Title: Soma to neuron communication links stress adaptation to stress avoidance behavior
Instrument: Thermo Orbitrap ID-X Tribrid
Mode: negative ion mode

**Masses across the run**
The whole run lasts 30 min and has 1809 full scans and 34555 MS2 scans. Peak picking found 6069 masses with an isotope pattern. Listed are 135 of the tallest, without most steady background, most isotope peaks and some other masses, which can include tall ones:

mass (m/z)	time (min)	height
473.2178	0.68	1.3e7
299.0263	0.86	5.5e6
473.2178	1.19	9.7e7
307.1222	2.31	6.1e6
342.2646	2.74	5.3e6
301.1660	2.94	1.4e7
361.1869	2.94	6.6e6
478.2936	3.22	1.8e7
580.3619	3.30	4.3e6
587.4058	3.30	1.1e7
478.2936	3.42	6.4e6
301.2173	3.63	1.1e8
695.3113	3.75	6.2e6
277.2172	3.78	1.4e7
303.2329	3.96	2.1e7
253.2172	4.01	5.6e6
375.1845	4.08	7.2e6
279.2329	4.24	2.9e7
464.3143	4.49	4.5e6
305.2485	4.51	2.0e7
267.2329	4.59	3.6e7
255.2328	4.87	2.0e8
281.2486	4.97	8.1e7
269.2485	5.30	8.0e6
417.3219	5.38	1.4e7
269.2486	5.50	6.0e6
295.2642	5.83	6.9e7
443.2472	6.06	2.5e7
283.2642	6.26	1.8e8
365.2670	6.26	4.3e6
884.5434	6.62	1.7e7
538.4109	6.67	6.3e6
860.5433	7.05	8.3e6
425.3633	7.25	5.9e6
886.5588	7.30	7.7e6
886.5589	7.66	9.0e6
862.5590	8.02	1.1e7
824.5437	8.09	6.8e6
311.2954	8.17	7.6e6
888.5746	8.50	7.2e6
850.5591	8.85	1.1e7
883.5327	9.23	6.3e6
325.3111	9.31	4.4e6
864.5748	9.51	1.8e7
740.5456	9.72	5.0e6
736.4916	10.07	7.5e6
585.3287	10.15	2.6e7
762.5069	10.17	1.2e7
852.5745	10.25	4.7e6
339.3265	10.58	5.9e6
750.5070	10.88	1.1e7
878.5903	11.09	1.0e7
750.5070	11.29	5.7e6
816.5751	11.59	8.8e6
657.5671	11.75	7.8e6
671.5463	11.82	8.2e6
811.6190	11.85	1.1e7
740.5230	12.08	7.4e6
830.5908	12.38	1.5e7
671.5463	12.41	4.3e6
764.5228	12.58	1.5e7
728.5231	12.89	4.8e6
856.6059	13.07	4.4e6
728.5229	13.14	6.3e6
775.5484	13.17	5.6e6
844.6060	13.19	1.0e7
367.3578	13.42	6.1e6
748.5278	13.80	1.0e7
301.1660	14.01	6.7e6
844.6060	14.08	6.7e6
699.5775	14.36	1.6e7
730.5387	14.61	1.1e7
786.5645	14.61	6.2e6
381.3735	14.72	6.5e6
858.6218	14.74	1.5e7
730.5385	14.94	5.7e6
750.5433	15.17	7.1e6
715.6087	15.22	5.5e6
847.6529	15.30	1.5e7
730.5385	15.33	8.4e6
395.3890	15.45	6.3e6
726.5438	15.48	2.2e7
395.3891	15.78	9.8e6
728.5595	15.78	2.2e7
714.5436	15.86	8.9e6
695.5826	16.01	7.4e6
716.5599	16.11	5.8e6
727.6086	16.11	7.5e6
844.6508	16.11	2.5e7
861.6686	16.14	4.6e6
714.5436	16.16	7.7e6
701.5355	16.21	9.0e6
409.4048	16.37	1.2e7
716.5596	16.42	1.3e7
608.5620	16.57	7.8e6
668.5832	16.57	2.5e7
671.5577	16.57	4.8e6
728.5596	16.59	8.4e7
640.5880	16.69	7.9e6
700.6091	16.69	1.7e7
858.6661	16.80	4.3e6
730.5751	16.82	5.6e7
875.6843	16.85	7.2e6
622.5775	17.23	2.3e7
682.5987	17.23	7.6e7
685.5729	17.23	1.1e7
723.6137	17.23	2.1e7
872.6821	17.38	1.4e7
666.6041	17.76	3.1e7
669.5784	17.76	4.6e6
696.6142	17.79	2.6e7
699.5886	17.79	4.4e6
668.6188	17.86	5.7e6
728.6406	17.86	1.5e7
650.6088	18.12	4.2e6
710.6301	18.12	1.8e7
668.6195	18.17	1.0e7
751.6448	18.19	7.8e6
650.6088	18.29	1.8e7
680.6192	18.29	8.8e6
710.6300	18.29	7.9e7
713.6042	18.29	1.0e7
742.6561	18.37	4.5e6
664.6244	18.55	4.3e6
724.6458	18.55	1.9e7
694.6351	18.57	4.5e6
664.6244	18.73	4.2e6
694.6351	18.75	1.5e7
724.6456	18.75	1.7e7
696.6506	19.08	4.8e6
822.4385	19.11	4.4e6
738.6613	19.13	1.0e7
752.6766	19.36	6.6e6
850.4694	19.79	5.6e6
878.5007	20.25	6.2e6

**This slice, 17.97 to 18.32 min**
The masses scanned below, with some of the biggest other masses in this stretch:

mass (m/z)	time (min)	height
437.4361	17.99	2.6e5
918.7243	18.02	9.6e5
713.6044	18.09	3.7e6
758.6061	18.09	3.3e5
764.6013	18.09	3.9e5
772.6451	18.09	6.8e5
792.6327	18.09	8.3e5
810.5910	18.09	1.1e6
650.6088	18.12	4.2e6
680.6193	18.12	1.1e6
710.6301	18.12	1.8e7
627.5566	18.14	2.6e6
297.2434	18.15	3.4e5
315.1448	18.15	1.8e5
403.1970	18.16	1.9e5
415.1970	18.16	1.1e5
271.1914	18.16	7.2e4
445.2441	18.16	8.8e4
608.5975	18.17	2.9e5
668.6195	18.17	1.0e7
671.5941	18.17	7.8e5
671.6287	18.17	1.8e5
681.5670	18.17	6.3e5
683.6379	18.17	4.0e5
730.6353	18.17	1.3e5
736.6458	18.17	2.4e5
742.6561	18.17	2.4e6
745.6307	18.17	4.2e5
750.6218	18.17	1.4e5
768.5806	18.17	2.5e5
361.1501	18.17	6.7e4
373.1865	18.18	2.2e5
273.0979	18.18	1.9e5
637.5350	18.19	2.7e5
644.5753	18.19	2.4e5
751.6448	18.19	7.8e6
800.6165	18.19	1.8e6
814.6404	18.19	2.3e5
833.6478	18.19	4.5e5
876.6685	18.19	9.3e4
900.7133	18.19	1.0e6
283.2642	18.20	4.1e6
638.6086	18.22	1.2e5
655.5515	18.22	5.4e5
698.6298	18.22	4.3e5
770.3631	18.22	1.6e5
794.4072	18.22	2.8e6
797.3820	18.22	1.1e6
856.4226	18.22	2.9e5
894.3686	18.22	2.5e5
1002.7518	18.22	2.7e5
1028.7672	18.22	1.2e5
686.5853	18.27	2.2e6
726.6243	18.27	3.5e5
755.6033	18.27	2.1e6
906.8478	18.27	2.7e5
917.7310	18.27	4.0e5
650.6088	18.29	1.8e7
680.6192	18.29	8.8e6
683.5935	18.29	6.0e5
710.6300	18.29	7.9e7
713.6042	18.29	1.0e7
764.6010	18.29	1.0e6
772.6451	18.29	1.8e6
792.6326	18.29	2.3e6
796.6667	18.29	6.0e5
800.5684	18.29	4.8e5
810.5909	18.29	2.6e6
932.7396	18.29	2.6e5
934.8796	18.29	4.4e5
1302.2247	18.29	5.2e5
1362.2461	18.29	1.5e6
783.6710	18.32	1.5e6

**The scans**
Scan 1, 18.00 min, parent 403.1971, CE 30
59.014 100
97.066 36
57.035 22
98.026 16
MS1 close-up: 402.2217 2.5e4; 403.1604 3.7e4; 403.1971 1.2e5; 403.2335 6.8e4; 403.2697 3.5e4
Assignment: Best ion formula, uncertain: C19H31O9-. The spectrum may be mixed.
Peak assignments:
- m/z 97.066 C6H9O-
- m/z 59.014 C2H3O2-
- m/z 57.035 C3H5O-

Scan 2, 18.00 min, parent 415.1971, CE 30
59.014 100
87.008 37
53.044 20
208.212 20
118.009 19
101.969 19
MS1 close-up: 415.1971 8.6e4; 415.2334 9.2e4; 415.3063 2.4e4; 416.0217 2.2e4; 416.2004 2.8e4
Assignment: Ion formula C20H31O9-; adduct and structure open. This scan alone may not settle the call. The spectrum may be mixed.
Peak assignments:
- m/z 87.008 C3H3O3-
- m/z 59.014 C2H3O2-

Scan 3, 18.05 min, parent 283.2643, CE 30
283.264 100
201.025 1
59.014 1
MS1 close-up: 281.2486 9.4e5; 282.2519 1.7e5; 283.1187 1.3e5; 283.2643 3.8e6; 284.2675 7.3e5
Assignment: Ion formula C18H35O2-; adduct and structure open. May be an in-source fragment.

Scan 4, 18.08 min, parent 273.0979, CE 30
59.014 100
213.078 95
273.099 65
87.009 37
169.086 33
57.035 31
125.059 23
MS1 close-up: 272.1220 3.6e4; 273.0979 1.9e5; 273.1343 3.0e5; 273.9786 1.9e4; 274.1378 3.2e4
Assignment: Ion formula C12H17O7-; adduct and structure open.
Peak assignments:
- m/z 273.099 C12H17O7- (precursor)
- m/z 169.086 C9H13O3-
- m/z 87.009 C3H3O3-
- m/z 59.014 C2H3O2-
- m/z 57.035 C3H5O-

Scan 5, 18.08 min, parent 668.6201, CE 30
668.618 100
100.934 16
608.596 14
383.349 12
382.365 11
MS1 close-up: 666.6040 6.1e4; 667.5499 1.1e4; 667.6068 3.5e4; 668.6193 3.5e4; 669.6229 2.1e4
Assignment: Reads as inorganic or metal-containing ion. This scan alone may not settle the call.

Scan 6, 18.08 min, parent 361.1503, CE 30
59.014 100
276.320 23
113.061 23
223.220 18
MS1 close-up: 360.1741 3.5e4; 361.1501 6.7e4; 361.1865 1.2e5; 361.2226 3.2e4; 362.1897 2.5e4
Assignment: Best ion formula, uncertain: C16H25O9-. The spectrum may be mixed.
Peak assignments:
- m/z 113.061 C6H9O2-
- m/z 59.014 C2H3O2-

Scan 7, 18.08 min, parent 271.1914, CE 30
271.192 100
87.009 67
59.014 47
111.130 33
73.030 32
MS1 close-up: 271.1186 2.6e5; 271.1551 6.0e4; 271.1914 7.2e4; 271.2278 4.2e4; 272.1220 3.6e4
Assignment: Ion formula C15H27O4-; adduct and structure open.
Peak assignments:
- m/z 271.192 C15H27O4- (precursor)
- m/z 87.009 C3H3O3-
- m/z 73.030 C3H5O2-
- m/z 59.014 C2H3O2-

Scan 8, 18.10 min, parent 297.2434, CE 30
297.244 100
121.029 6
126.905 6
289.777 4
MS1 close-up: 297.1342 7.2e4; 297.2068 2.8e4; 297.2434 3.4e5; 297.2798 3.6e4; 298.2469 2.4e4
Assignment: Ion formula C18H33O3-; adduct and structure open. This scan alone may not settle the call.

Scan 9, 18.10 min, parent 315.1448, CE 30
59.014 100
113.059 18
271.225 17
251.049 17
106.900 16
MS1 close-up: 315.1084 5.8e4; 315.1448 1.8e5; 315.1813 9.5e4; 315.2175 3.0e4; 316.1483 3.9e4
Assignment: Best ion formula, uncertain: C15H23O7-. This scan alone may not settle the call. The spectrum may be mixed.
Peak assignments:
- m/z 59.014 C2H3O2-

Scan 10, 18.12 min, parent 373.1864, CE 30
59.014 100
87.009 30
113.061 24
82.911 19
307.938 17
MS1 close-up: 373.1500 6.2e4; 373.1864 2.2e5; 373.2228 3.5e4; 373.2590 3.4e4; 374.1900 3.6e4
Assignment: Ion formula C18H29O8-; adduct and structure open.
Peak assignments:
- m/z 113.061 C6H9O2-
- m/z 87.009 C3H3O3-
- m/z 59.014 C2H3O2-

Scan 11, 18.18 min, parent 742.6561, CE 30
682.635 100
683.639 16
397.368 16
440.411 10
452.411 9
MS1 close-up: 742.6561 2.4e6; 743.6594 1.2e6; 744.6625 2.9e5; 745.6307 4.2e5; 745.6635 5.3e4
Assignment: Lipid Cer 42:0;O4 (C42H85NO5, [M+CH3COO]-); chains and positions are not fixed.
Peak assignments:
- m/z 682.635 C42H84NO5-
- m/z 452.411 C28H54NO3-
- m/z 440.411 C27H54NO3-
- m/z 397.368 C25H49O3-

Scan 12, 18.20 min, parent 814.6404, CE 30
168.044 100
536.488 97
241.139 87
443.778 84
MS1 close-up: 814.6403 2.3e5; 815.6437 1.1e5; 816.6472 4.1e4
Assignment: Best ion formula, uncertain: C46H88NO10-. This scan alone may not settle the call.

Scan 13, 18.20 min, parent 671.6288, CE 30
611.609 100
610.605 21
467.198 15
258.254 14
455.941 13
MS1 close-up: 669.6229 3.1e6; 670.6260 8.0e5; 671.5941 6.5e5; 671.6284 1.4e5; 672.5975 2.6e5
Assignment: Reads as inorganic or metal-containing ion. The spectrum may be mixed.

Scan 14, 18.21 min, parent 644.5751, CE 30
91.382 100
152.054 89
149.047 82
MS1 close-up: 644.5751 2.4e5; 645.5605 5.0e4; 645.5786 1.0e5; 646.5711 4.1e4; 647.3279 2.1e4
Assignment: Ion formula C39H79ClNO3-; adduct and structure open. This ion alone may not settle the call. Some main peaks are unassigned, so the spectrum may be mixed.

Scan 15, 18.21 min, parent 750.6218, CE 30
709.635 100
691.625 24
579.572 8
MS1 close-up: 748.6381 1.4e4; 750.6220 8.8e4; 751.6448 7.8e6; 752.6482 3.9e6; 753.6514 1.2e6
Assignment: Appears at about the same time as scan 11, and together they fit one molecule, C42H85NO5, as [M+CH3COO]- there and [M-H+HCOONa]- here. That would make the ion C43H85NNaO7-.

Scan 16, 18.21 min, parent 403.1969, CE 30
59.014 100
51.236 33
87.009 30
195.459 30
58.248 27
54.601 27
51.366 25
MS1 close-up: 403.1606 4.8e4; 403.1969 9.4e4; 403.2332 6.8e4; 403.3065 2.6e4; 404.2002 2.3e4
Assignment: Ion formula C19H31O9-; adduct and structure open. This scan alone may not settle the call. Some main peaks are unassigned, so the spectrum may be mixed. The spectrum may be mixed.

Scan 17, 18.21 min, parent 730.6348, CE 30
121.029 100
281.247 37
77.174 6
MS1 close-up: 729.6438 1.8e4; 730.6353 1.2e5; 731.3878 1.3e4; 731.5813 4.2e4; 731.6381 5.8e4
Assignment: A weak lead: Cer 41:0;O4, C41H83NO5, [M+CH3COO]-. The selected precursor is its M+2 isotope peak.

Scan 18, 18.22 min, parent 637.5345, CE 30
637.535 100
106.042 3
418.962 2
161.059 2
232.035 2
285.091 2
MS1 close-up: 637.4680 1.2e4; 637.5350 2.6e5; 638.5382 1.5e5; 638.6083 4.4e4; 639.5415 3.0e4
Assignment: [M-H]- of C46H70O; best candidate, uncertain: 2-octaprenylphenol, CC(C)=CCCC(C)=CCCC(C)=CCCC(C)=CCCC(C)=CCCC(C)=CCCC(C)=CCCC(C)=CCc1ccccc1O.

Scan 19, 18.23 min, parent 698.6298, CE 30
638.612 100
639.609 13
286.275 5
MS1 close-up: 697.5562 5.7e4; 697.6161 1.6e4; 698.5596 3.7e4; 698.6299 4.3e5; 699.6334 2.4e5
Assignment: Ion formula C42H84NO6-; adduct and structure open.

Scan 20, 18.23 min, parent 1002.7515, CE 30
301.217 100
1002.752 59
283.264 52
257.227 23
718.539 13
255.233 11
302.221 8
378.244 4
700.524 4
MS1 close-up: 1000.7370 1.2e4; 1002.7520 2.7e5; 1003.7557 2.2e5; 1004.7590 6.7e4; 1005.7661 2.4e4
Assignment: Ion C59H105NO9P-, likely [M-H]- of C59H106NO9P; structure open. Likely class: Glycerophospholipids.
Peak assignments:
- m/z 1002.752 C59H105NO9P- (precursor)
- m/z 718.539 C39H77NO8P-
- m/z 378.244 C25H32NO2-
- m/z 301.217 C20H29O2-
- m/z 283.264 C18H35O2-
- m/z 257.227 C19H29-
- m/z 255.233 C16H31O2-
Possible structures for C59H106NO9P [M-H]- (probability):
- CCC=CCC=CCC=CCC=CCC=CCCCC(=O)OC(COC(=O)CCCCCCCCCCCCCCCCC)COP(=O)(O)OCCNC(=O)CCCCCCCCCCCCCCC (0.28)
- CCC=CCC=CCC=CCC=CCC=CCCCC(=O)OCC(COP(=O)(O)OCCNC(=O)CCCCCCCCCCCCCCC)OC(=O)CCCCCCCCCCCCCCCCC (0.13)
- other (0.59)

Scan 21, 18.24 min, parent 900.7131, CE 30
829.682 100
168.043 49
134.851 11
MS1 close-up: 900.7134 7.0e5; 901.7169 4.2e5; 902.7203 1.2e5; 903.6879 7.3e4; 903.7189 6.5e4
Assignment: Ion C51H98NO11-, likely [M+CH3COO]- of C49H95NO9; structure open. This scan alone may not settle the call.
Peak assignments:
- m/z 829.682 C51H91NO7-•
- m/z 168.043 C8H8O4-•

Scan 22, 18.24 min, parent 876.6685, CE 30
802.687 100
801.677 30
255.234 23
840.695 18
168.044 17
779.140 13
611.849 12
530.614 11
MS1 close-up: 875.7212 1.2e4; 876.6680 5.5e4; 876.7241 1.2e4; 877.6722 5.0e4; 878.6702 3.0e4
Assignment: Appears at about the same time as scan 21, and together they fit one molecule, C49H95NO9, as [M+CH3COO]- there and [M+Cl]- here. Without that clue: Best ion formula, uncertain: C48H95NO10P-. This scan alone may not settle the call.

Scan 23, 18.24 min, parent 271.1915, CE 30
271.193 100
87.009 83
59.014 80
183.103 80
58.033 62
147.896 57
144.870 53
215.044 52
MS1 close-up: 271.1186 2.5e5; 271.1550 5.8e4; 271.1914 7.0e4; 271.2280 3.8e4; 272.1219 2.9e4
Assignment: Best ion formula, uncertain: C15H27O4-. The spectrum may be mixed.
Peak assignments:
- m/z 271.193 C15H27O4- (precursor)
- m/z 183.103 C10H15O3-
- m/z 87.009 C3H3O3-
- m/z 59.014 C2H3O2-

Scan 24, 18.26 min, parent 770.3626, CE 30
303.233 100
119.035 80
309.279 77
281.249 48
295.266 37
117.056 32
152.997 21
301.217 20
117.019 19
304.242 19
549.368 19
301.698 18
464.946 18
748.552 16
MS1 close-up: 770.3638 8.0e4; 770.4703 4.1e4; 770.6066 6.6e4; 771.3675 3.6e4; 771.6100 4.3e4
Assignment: No annotation. The spectrum may be mixed.

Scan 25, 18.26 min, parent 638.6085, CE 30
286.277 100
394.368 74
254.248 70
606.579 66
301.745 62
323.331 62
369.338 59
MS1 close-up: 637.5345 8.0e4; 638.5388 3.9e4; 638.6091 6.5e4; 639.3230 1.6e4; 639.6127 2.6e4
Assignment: Ion formula C40H80NO4-; adduct and structure open.

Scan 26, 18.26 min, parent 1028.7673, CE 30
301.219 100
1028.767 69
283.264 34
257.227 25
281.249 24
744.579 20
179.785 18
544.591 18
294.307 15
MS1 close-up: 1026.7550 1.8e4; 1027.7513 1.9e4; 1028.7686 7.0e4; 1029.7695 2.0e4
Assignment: Ion formula C61H107NO9P-; adduct and structure open.

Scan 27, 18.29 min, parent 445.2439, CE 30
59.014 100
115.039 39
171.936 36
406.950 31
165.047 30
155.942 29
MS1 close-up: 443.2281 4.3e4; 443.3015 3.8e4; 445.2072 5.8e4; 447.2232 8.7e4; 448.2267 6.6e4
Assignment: Best ion formula, uncertain: C22H37O9-. This scan alone may not settle the call.
Peak assignments:
- m/z 115.039 C5H7O3-
- m/z 59.014 C2H3O2-

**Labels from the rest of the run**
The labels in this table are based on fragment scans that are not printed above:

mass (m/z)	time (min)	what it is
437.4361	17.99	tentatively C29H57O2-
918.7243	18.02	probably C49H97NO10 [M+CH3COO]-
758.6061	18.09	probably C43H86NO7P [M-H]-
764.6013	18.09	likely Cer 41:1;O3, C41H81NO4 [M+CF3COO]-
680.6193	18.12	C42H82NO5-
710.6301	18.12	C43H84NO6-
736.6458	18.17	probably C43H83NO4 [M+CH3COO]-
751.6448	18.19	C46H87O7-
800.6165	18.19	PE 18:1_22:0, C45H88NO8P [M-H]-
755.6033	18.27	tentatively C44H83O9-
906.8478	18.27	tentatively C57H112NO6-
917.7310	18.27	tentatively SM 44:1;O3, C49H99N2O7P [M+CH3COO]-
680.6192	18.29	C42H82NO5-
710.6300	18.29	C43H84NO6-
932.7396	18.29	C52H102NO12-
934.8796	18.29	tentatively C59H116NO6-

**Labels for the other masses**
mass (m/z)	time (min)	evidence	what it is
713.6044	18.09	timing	probably [M+NO3]- of the molecule that gives 764.6013 (likely Cer 41:1;O3)
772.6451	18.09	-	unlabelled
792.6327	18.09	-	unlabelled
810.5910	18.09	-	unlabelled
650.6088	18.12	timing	probably [M-H]- of the molecule that gives 764.6013 (likely Cer 41:1;O3)
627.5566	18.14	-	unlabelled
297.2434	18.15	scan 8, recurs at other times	probably C18H33O3- (perhaps background, or a peak's tail)
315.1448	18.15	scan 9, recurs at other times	tentatively C15H23O7- (the spectrum may be mixed) (perhaps background, or a peak's tail)
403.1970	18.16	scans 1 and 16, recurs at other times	tentatively C19H31O9- (the spectrum may be mixed) (perhaps background, or a peak's tail)
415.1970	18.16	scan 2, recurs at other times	probably C20H31O9- (the spectrum may be mixed) (perhaps background, or a peak's tail)
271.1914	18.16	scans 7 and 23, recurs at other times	C15H27O4- (perhaps background, or a peak's tail)
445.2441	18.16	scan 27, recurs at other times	tentatively C22H37O9- (perhaps background, or a peak's tail)
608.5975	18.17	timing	probably [M-H]- of the molecule that gives 644.5753 (C39H79NO3)
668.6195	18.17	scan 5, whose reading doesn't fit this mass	unlabelled
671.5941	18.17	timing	probably [M+NO3]- of the molecule that gives 644.5753 (C39H79NO3)
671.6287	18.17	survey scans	probably an isotope peak of 668.6195
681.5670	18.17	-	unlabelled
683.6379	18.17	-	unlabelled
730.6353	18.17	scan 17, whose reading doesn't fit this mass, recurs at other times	unlabelled (perhaps background, or a peak's tail)
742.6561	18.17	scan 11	Cer 42:0;O4, C42H85NO5 [M+CH3COO]-
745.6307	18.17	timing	probably [M+NO3]- of the molecule that gives 742.6561 (Cer 42:0;O4)
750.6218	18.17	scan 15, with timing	probably [M-H+HCOONa]- of the molecule that gives 742.6561 (Cer 42:0;O4)
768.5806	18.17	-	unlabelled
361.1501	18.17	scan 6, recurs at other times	tentatively C16H25O9- (the spectrum may be mixed) (perhaps background, or a peak's tail)
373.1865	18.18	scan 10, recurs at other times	C18H29O8- (perhaps background, or a peak's tail)
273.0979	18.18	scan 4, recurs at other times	C12H17O7- (perhaps background, or a peak's tail)
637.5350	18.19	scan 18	tentatively 2-octaprenylphenol, C46H70O [M-H]-
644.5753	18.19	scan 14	probably C39H79ClNO3- (the spectrum may be mixed), which with 608.5975 and 671.5941 fits [M+Cl]- of C39H79NO3
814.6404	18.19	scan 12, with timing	probably [M+NO3]- of the molecule that gives 751.6448 (C46H88O7)
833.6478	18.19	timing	probably [M-H+CH3COONa]- of the molecule that gives 751.6448 (C46H88O7)
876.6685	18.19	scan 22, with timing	tentatively C48H95NO10P-, though it may just be [M+Cl]- of the molecule that gives 900.7133 (C49H95NO9)
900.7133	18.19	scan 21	probably C49H95NO9 [M+CH3COO]-
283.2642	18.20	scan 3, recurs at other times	probably C18H35O2- (perhaps background, or a peak's tail)
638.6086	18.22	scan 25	probably C40H80NO4-
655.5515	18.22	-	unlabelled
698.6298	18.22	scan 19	probably C42H84NO6-
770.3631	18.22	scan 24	unlabelled
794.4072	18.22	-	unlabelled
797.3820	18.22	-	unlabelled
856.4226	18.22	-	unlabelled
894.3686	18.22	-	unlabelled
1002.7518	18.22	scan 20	probably C59H106NO9P [M-H]-
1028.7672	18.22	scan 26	probably C61H107NO9P-
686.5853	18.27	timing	probably [M+Cl]- of the molecule that gives 710.6300 (C41H81NO4)
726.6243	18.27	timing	probably [M+HCOO]- of the molecule that gives 680.6192 (C42H83NO5)
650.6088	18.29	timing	probably [M-H]- of the molecule that gives 710.6300 (C41H81NO4)
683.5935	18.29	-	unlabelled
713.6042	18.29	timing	probably [M+NO3]- of the molecule that gives 710.6300 (C41H81NO4)
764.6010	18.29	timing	probably [M+CF3COO]- of the molecule that gives 710.6300 (C41H81NO4)
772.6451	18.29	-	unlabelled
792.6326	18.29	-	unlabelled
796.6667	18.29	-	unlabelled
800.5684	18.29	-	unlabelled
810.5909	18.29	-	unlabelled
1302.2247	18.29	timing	probably [2M-H]- of the molecule that gives 710.6300 (C41H81NO4)
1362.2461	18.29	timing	probably [2M-H]- of the molecule that gives 680.6192 (C42H83NO5)
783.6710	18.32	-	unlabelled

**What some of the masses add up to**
- At 18.09 min, 3 masses probably come from one molecule, likely Cer 41:1;O3 (C41H81NO4): 764.6013 [M+CF3COO]-, 650.6088 [M-H]- and 713.6044 [M+NO3]-.
- At 18.17 min, 3 masses probably come from one molecule, Cer 42:0;O4 (C42H85NO5): 742.6561 [M+CH3COO]-, 745.6307 [M+NO3]- and 750.6218 [M-H+HCOONa]-.
- At 18.19 min, 3 masses probably come from one molecule, C39H79NO3: 644.5753 [M+Cl]-, 608.5975 [M-H]- and 671.5941 [M+NO3]-.
- At 18.19 min, 3 masses probably come from one molecule, C46H88O7: 751.6448 [M-H]-, 814.6404 [M+NO3]- and 833.6478 [M-H+CH3COONa]-.
- At 18.29 min, 6 masses probably come from one molecule, C41H81NO4: 710.6300 [M+CH3COO]-, 650.6088 [M-H]-, 686.5853 [M+Cl]-, 713.6042 [M+NO3]-, 764.6010 [M+CF3COO]- and 1302.2247 [2M-H]-.
- At 18.29 min, 3 masses probably come from one molecule, C42H83NO5: 680.6192 [M-H]-, 726.6243 [M+HCOO]- and 1362.2461 [2M-H]-.